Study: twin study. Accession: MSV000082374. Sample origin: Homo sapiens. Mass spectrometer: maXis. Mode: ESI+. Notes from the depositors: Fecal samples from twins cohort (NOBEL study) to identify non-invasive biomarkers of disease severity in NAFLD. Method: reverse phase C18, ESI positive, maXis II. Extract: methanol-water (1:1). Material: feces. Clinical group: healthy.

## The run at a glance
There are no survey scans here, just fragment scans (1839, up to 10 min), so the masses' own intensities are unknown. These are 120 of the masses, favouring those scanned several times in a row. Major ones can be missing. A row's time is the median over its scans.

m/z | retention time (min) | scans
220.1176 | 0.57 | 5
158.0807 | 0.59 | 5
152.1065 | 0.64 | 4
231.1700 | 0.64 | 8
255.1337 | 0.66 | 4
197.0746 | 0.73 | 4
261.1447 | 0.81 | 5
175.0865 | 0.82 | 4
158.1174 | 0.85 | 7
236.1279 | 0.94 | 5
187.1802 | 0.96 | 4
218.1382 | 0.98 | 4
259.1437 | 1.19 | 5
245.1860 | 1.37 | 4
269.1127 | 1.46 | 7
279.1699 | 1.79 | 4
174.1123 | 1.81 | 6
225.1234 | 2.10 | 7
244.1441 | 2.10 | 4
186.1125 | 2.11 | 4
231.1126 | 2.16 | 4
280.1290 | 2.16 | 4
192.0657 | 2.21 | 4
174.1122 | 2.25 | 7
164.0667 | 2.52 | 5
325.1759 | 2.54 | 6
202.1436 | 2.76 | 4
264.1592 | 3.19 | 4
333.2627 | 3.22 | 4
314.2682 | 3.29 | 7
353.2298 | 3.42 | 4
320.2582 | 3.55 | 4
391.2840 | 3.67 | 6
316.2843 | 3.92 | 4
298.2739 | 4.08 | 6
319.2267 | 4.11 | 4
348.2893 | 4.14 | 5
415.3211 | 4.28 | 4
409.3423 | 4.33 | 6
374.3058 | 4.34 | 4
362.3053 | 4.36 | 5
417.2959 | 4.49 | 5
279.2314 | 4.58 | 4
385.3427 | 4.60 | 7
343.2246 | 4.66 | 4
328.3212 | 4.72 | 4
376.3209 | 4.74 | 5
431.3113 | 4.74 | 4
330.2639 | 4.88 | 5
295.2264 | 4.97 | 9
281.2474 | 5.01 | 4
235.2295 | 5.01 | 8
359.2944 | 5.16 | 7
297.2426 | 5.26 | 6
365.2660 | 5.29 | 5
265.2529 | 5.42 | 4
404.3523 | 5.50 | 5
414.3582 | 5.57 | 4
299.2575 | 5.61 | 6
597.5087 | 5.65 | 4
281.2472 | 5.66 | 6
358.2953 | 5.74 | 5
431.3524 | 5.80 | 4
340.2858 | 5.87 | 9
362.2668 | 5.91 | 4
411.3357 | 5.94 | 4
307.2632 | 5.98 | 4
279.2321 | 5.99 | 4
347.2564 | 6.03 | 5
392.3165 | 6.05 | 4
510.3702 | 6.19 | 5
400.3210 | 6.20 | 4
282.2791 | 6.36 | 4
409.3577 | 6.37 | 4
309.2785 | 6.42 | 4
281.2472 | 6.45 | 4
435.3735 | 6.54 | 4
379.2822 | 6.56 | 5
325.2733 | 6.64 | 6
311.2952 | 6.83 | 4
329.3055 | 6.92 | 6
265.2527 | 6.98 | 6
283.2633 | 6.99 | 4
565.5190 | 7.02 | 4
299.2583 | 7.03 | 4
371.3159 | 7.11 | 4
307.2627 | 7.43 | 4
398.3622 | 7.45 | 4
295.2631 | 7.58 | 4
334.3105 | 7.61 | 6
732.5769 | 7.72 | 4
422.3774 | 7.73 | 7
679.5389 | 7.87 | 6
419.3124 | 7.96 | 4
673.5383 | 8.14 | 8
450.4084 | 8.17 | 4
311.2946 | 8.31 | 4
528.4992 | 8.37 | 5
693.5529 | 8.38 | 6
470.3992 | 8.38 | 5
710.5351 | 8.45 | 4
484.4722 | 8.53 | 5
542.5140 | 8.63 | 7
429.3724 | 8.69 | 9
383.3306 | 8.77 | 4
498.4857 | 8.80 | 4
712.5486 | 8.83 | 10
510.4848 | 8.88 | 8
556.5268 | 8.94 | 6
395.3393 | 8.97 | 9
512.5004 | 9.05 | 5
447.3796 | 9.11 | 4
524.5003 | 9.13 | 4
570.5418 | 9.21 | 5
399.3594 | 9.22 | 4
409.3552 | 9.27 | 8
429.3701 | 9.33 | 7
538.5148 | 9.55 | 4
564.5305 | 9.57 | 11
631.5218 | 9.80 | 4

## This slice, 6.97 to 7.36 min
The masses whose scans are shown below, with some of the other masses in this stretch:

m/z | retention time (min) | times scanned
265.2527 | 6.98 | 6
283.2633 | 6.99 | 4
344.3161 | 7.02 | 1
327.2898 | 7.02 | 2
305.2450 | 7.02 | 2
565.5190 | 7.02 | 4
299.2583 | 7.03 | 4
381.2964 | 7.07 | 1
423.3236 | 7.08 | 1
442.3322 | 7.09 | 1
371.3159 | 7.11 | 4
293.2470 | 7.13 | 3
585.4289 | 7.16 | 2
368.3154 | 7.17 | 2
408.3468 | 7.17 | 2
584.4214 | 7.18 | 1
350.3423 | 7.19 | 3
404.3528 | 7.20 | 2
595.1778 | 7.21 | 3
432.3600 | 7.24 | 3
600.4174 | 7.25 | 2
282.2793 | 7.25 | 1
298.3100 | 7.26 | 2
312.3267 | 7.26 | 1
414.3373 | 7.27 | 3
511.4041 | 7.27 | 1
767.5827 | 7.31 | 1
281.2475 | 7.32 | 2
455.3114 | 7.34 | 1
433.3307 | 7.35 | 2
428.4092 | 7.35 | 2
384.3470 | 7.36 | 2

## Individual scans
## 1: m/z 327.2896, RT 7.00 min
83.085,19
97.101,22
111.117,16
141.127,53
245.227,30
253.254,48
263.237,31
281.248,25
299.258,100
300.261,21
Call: Ion C20H39O3+, likely [M+H]+ of C20H38O3; structure open. (p = 0.98). Likely class: Fatty Acyls.
Assigned peaks:
- 83.085 = C6H11+
- 97.101 = C7H13+
- 111.117 = C8H15+
- 141.127 = C9H17O+
- 245.227 = C18H29+
- 253.254 = C17H33O+
- 263.237 = C18H31O+
- 281.248 = C18H33O2+
- 299.258 = C18H35O3+
Candidates for C20H38O3 [M+H]+, with the chance of each:
- ethyl 10-oxooctadecanoate, CCCCCCCCC(=O)CCCCCCCCC(=O)OCC, p=0.25
- not listed, p=0.75

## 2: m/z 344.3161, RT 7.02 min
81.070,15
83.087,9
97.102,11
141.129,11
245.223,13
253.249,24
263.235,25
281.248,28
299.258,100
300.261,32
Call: Elutes with scan 1, and together they fit one molecule, C20H38O3, as [M+H]+ there and [M+NH4]+ here. That would make the ion C20H42NO3+.
Assigned peaks:
- 81.070 = C6H9+
- 97.102 = C7H13+
- 263.235 = C18H31O+
- 281.248 = C18H33O2+
- 299.258 = C18H35O3+

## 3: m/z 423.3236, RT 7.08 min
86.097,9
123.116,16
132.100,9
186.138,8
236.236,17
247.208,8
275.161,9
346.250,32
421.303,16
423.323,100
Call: Fragments with one fitting formula: 123.116 C9H15+, 86.097 C5H12N+. Possible markers: 86.097 (leucine or isoleucine immonium).

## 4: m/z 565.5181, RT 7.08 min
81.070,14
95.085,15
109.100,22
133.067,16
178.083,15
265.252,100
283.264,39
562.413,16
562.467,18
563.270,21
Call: The ion is C36H69O4+. (p = 0.99). Likely class: Fatty Acyls.
Assigned peaks:
- 81.070 = C6H9+
- 95.085 = C7H11+
- 265.252 = C18H33O+
- 283.264 = C18H35O2+

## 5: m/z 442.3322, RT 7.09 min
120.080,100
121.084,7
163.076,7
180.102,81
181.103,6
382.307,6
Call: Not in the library, but it fragments like FA 18:2 amide of phenylalanine offset by +14.0157 = +CH2. That gives C28H43NO3 ([M+H]+). Suggests one more CH2 (methylated form or homolog).
Assigned peaks:
- 120.080 = C8H10N+
- 163.076 = C10H11O2+
- 180.102 = C10H14NO2+

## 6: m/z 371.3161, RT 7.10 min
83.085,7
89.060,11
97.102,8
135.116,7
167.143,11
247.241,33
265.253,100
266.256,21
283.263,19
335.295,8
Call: Level 3: related to MG 18:1, with +CH2 (+14.0157 Da). Formula C22H42O4, [M+H]+. The scaffold is a hypothesis.
Assigned peaks:
- 83.085 = C6H11+
- 97.102 = C7H13+
- 135.116 = C10H15+
- 167.143 = C11H19O+
- 265.253 = C18H33O+
- 283.263 = C18H35O2+

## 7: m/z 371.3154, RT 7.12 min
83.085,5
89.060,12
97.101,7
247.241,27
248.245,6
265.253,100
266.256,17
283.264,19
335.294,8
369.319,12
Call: Ion C22H43O4+, likely [M+H]+ of C22H42O4; structure open. (p = 0.98). Likely class: Fatty Acyls.
Assigned peaks:
- 83.085 = C6H11+
- 97.101 = C7H13+
- 265.253 = C18H33O+
- 283.264 = C18H35O2+
- 335.294 = C22H39O2+
Candidates for C22H42O4 [M+H]+, with the chance of each:
- 12-butanoyloxyoctadecanoic acid, CCCCCCC(CCCCCCCCCCC(=O)O)OC(=O)CCC, p=0.09
- 9-butanoyloxyoctadecanoic acid, CCCCCCCCCC(CCCCCCCC(=O)O)OC(=O)CCC, p=0.06
- not listed, p=0.85

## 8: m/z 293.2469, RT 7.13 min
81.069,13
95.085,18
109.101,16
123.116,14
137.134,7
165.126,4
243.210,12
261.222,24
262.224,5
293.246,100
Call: A weak lead: FA 18:3 methyl ester, C19H32O2, [M+H]+. (p = 0.55).
Assigned peaks:
- 81.069 = C6H9+
- 95.085 = C7H11+
- 109.101 = C8H13+
- 123.116 = C9H15+
- 243.210 = C18H27+
- 261.222 = C18H29O+
- 293.246 = C19H33O2+ (precursor)

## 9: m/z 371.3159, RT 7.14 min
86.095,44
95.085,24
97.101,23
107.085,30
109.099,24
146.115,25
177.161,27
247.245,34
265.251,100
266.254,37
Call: Fragments with one fitting formula: 107.085 C8H11+, 97.101 C7H13+, 95.085 C7H11+, 86.095 C5H12N+. Possible markers: 86.095 (leucine or isoleucine immonium).

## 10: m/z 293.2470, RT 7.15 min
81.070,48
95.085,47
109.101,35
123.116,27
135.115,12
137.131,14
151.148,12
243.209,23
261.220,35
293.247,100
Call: A weak lead: FA 18:3 methyl ester, C19H32O2, [M+H]+. (p = 0.51).
Assigned peaks:
- 81.070 = C6H9+
- 95.085 = C7H11+
- 109.101 = C8H13+
- 123.116 = C9H15+
- 151.148 = C11H19+
- 243.209 = C18H27+
- 261.220 = C18H29O+
- 293.247 = C19H33O2+ (precursor)

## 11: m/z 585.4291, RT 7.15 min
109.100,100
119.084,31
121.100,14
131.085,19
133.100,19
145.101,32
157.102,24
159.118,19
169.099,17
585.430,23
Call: [M+H]+ of C40H56O3; a weak lead is Antheraxanthin, CC(C=CC=C(C)C=CC1=C(C)CC(O)CC1(C)C)=CC=CC=C(C)C=CC=C(C)C=CC12OC1(C)CC(O)CC2(C)C or something close to it. (p = 0.62).
Assigned peaks:
- 109.100 = C8H13+
- 119.084 = C9H11+
- 131.085 = C10H11+
- 133.100 = C10H13+
- 145.101 = C11H13+
- 157.102 = C12H13+
- 585.430 = C40H57O3+ (precursor)

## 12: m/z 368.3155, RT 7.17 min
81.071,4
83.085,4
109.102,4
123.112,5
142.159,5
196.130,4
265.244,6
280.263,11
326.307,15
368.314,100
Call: Ion formula probably C22H42NO3+.

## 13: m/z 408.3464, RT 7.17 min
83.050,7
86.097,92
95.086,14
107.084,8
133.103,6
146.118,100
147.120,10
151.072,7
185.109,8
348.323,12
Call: Ion C25H46NO3+, likely [M+H]+ of C25H45NO3; structure open. (p = 0.91). Likely class: Carboxylic acids and derivatives.
Assigned peaks:
- 83.050 = C5H7O+
- 86.097 = C5H12N+
- 95.086 = C7H11+
- 146.118 = C7H16NO2+
- 348.323 = C23H42NO+
Candidates for C25H45NO3 [M+H]+, with the chance of each:
- CCCCCC=CCC=CCCCCCCCC(=O)NC(CC(C)C)C(=O)OC, p=0.22
- not listed, p=0.78

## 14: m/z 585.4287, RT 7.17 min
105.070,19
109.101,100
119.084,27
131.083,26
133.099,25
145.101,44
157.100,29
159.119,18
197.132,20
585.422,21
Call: The ion is C40H57O3+. (p = 0.90). Likely class: Prenol lipids. A better scan would help confirm this.
Assigned peaks:
- 105.070 = C8H9+
- 109.101 = C8H13+
- 145.101 = C11H13+
- 197.132 = C15H17+
- 585.422 = C40H57O3+ (precursor)
Candidates for C40H56O3 [M+H]+, with the chance of each:
- Antheraxanthin, CC(C=CC=C(C)C=CC1=C(C)CC(O)CC1(C)C)=CC=CC=C(C)C=CC=C(C)C=CC12OC1(C)CC(O)CC2(C)C, p=0.07
- loroxanthin, CC(C=CC=C(C)C=CC1C(C)=CC(O)CC1(C)C)=CC=CC=C(C)C=CC=C(C=CC1=C(C)CC(O)CC1(C)C)CO, p=0.05
- not listed, p=0.88

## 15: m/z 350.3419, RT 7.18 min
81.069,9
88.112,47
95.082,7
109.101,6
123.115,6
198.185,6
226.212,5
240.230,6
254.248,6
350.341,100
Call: Likely amylamine-C18:2, CCCCCC=CCC=CCCCCCCCC(=O)NCCCCC or a close isomer (C23H43NO, [M+H]+). (p = 0.74).
Assigned peaks:
- 81.069 = C6H9+
- 88.112 = C5H14N+
- 109.101 = C8H13+
- 198.185 = C12H24NO+
- 254.248 = C16H32NO+
- 350.341 = C23H44NO+ (precursor)
Candidates for C23H43NO [M+H]+, with the chance of each:
- amylamine-C18:2, CCCCCC=CCC=CCCCCCCCC(=O)NCCCCC, p=0.44
- not listed, p=0.56

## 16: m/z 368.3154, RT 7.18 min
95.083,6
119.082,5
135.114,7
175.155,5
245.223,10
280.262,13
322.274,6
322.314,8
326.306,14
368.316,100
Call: Ion formula probably C22H42NO3+.

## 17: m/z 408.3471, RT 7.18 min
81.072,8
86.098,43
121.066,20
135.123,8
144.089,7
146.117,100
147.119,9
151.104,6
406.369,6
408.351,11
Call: Ion C25H46NO3+, likely [M+H]+ of C25H45NO3; structure open. (p = 0.85). Likely class: Carboxylic acids and derivatives.
Assigned peaks:
- 146.117 = C7H16NO2+
- 408.351 = C25H46NO3+ (precursor)
Candidates for C25H45NO3 [M+H]+, with the chance of each:
- CCCCCC=CCC=CCCCCCCCC(=O)NC(CC(C)C)C(=O)OC, p=0.32
- not listed, p=0.68

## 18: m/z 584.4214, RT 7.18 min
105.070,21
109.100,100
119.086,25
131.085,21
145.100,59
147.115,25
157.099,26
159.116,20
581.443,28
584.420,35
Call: Fragments with one fitting formula: 159.116 C12H15+, 145.100 C11H13+, 131.085 C10H11+, 119.086 C9H11+, 109.100 C8H13+, 105.070 C8H9+.

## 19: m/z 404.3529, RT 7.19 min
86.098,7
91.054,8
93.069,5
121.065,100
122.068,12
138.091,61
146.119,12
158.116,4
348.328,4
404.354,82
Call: Ion C26H46NO2+, likely [M+H]+ of C26H45NO2; structure open. A better scan would help confirm this. (p = 0.84).
Assigned peaks:
- 91.054 = C7H7+
- 93.069 = C7H9+
- 121.065 = C8H9O+
- 138.091 = C8H12NO+
- 404.354 = C26H46NO2+ (precursor)
Candidates for C26H45NO2 [M+H]+, with the chance of each:
- C18 0 N-Acyl Tyramine, CCCCCCCCCCCCCCCCCC(=O)NCCc1ccc(O)cc1 (in silico), p=0.10
- N-[(4-methoxyphenyl)methyl]octadecanamide, CCCCCCCCCCCCCCCCCC(=O)NCc1ccc(OC)cc1, p=0.05
- CCCCCCCCCCCCCCCCCC(=O)NCCc1cccc(O)c1 (in silico), p=0.03
- not listed, p=0.82

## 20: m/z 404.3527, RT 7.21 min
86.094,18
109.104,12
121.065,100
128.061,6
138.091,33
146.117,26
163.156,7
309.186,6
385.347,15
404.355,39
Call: Ion C26H46NO2+, likely [M+H]+ of C26H45NO2; structure open. (p = 0.90).
Assigned peaks:
- 121.065 = C8H9O+
- 138.091 = C8H12NO+
- 146.117 = C7H16NO2+
- 404.355 = C26H46NO2+ (precursor)
Candidates for C26H45NO2 [M+H]+, with the chance of each:
- C18 0 N-Acyl Tyramine, CCCCCCCCCCCCCCCCCC(=O)NCCc1ccc(O)cc1 (in silico), p=0.11
- N-[(4-methoxyphenyl)methyl]octadecanamide, CCCCCCCCCCCCCCCCCC(=O)NCc1ccc(OC)cc1, p=0.06
- CCCCCCCCCCCCCCCCCC(=O)NCCc1cccc(O)c1 (in silico), p=0.04
- not listed, p=0.79

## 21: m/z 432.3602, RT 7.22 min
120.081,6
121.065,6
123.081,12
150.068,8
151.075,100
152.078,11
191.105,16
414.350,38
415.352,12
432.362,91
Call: Formula candidates: C24H51NO3P+, score 0.23. Precursor loses H2O to 414.350. Fragments with one fitting formula: 123.081 C8H11O+, 121.065 C8H9O+, 120.081 C8H10N+.

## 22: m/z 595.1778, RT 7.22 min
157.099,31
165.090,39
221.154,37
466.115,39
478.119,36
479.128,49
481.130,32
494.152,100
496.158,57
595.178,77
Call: No confident match or formula.

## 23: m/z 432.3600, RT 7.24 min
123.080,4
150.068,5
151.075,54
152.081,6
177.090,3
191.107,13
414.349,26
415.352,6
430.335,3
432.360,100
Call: Formula candidates: C26H46N3O2+, score 0.46. Precursor loses H2O to 414.349.

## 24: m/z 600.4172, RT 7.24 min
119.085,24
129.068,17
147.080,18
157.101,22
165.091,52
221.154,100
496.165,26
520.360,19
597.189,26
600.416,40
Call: Fragments with one fitting formula: 157.101 C12H13+.

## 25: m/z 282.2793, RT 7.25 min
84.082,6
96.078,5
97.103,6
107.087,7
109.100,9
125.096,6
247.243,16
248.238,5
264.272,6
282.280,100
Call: The ion is C18H36NO+.

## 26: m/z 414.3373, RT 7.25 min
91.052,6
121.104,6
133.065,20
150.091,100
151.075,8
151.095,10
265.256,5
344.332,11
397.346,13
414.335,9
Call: Ion C27H44NO2+, likely [M+H]+ of C27H43NO2; structure open. (p = 0.79).
Assigned peaks:
- 133.065 = C9H9O+
- 150.091 = C9H12NO+
- 151.075 = C9H11O2+
- 344.332 = C24H42N+
- 414.335 = C27H44NO2+ (precursor)
Candidates, with the chance of each:
- CCCCCCCCC=CCCCCCCCC(=O)NC(CO)Cc1ccc(O)cc1 as [M+H-H2O]+, p=0.07
- N-(1-oxo-3-phenylpropan-2-yl)octadec-9-enamide, CCCCCCCCC=CCCCCCCCC(=O)NC(C=O)Cc1ccccc1 as [M+H]+, p=0.03
- not listed, p=0.90

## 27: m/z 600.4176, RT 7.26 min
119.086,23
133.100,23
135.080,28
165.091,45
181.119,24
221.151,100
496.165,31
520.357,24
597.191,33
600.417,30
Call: Fragments with one fitting formula: 119.086 C9H11+.

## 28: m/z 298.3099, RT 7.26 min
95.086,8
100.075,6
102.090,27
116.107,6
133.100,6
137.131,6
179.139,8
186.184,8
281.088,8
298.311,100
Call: The ion is C19H40NO+.

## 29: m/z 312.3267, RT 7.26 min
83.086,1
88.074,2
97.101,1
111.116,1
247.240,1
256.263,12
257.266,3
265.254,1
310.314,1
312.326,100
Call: Ion C20H42NO+, likely [M+H]+ of C20H41NO; structure open. (p = 0.94).
Assigned peaks:
- 83.086 = C6H11+
- 88.074 = C4H10NO+
- 97.101 = C7H13+
- 111.116 = C8H15+
- 256.263 = C16H34NO+
- 312.326 = C20H42NO+ (precursor)
Candidates for C20H41NO [M+H]+, with the chance of each:
- Palmitamide, N-isobutyl-, CCCCCCCCCCCCCCCC(=O)NCC(C)C, p=0.09
- N-butylhexadecanamide, CCCCCCCCCCCCCCCC(=O)NCCCC, p=0.08
- not listed, p=0.83

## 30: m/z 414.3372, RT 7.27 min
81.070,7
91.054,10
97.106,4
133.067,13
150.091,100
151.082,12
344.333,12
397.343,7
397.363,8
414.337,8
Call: Ion C27H44NO2+, likely [M+H]+ of C27H43NO2; structure open. (p = 0.74).
Assigned peaks:
- 81.070 = C6H9+
- 91.054 = C7H7+
- 150.091 = C9H12NO+
- 414.337 = C27H44NO2+ (precursor)

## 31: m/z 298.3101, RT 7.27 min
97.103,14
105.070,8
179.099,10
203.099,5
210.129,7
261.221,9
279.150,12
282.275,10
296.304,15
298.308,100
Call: Ion formula probably C19H40NO+.

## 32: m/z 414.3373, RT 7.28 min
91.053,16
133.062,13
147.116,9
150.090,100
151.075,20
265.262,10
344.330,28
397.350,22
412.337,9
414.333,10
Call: The ion is C27H44NO2+. (p = 0.96).
Assigned peaks:
- 147.116 = C11H15+
- 150.090 = C9H12NO+
- 151.075 = C9H11O2+
- 344.330 = C24H42N+
- 414.333 = C27H44NO2+ (precursor)
Candidates, with the chance of each:
- Rubijervine, CC1CCC2C(C)C3C(CC4C5CC=C6CC(O)CCC6(C)C5CC(O)C43C)N2C1 as [M+H]+, p=0.07
- N-(1-oxo-3-phenylpropan-2-yl)octadec-9-enamide, CCCCCCCCC=CCCCCCCCC(=O)NC(C=O)Cc1ccccc1 as [M+H]+, p=0.05
- CCCCCCCCC=CCCCCCCCC(=O)NC(CO)Cc1ccc(O)cc1 as [M+H-H2O]+, p=0.04
- not listed, p=0.84

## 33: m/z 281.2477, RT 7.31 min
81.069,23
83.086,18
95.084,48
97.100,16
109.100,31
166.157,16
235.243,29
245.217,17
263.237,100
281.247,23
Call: The ion is C18H33O2+. (p = 0.98).
Assigned peaks:
- 81.069 = C6H9+
- 83.086 = C6H11+
- 97.100 = C7H13+
- 109.100 = C8H13+
- 263.237 = C18H31O+
- 281.247 = C18H33O2+ (precursor)

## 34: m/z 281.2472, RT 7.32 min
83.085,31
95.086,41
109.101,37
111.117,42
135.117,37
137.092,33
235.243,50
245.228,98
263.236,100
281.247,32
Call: The ion is C18H33O2+.

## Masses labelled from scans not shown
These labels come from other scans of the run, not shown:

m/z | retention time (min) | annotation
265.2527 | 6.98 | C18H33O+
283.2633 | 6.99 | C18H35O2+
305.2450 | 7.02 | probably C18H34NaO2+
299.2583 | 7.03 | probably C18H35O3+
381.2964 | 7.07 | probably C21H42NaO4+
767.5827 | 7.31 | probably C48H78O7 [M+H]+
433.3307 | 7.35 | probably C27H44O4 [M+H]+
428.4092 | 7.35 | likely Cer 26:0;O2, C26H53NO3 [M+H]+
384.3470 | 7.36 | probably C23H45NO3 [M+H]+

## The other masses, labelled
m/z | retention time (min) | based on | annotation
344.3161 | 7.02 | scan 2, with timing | probably [M+NH4]+ of the molecule that gives 327.2898 (C20H38O3)
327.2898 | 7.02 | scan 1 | probably C20H38O3 [M+H]+
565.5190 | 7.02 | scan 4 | C36H69O4+
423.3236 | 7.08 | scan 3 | unknown
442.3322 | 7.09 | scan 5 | probably C28H43NO3 [M+H]+
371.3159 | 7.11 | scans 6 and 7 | probably C22H42O4 [M+H]+
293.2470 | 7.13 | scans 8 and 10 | tentatively FA 18:3 methyl ester, C19H32O2 [M+H]+
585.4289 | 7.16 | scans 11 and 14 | tentatively Antheraxanthin or an isomer, C40H56O3 [M+H]+
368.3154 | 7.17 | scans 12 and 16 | tentatively C22H42NO3+
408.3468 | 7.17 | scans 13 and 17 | probably C25H45NO3 [M+H]+
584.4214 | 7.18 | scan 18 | unknown
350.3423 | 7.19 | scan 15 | likely amylamine-C18:2 or an isomer, C23H43NO [M+H]+
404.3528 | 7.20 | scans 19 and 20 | probably C26H45NO2 [M+H]+
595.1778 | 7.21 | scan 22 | unknown
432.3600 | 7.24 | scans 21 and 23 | unknown
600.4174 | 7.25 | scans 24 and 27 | unknown
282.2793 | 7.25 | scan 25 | probably C18H36NO+
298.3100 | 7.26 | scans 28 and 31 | probably C19H40NO+
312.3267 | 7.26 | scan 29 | probably C20H41NO [M+H]+
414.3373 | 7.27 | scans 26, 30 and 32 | probably C27H43NO2 [M+H]+
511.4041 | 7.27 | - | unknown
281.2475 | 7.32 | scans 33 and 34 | C18H33O2+
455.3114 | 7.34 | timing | probably [M+Na]+ of the molecule that gives 433.3307 (C27H44O4)

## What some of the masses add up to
- At 7.02 min, 2 masses probably come from one molecule, C20H38O3: 327.2898 [M+H]+ and 344.3161 [M+NH4]+.
- At 7.35 min, 2 masses probably come from one molecule, C27H44O4: 433.3307 [M+H]+ and 455.3114 [M+Na]+.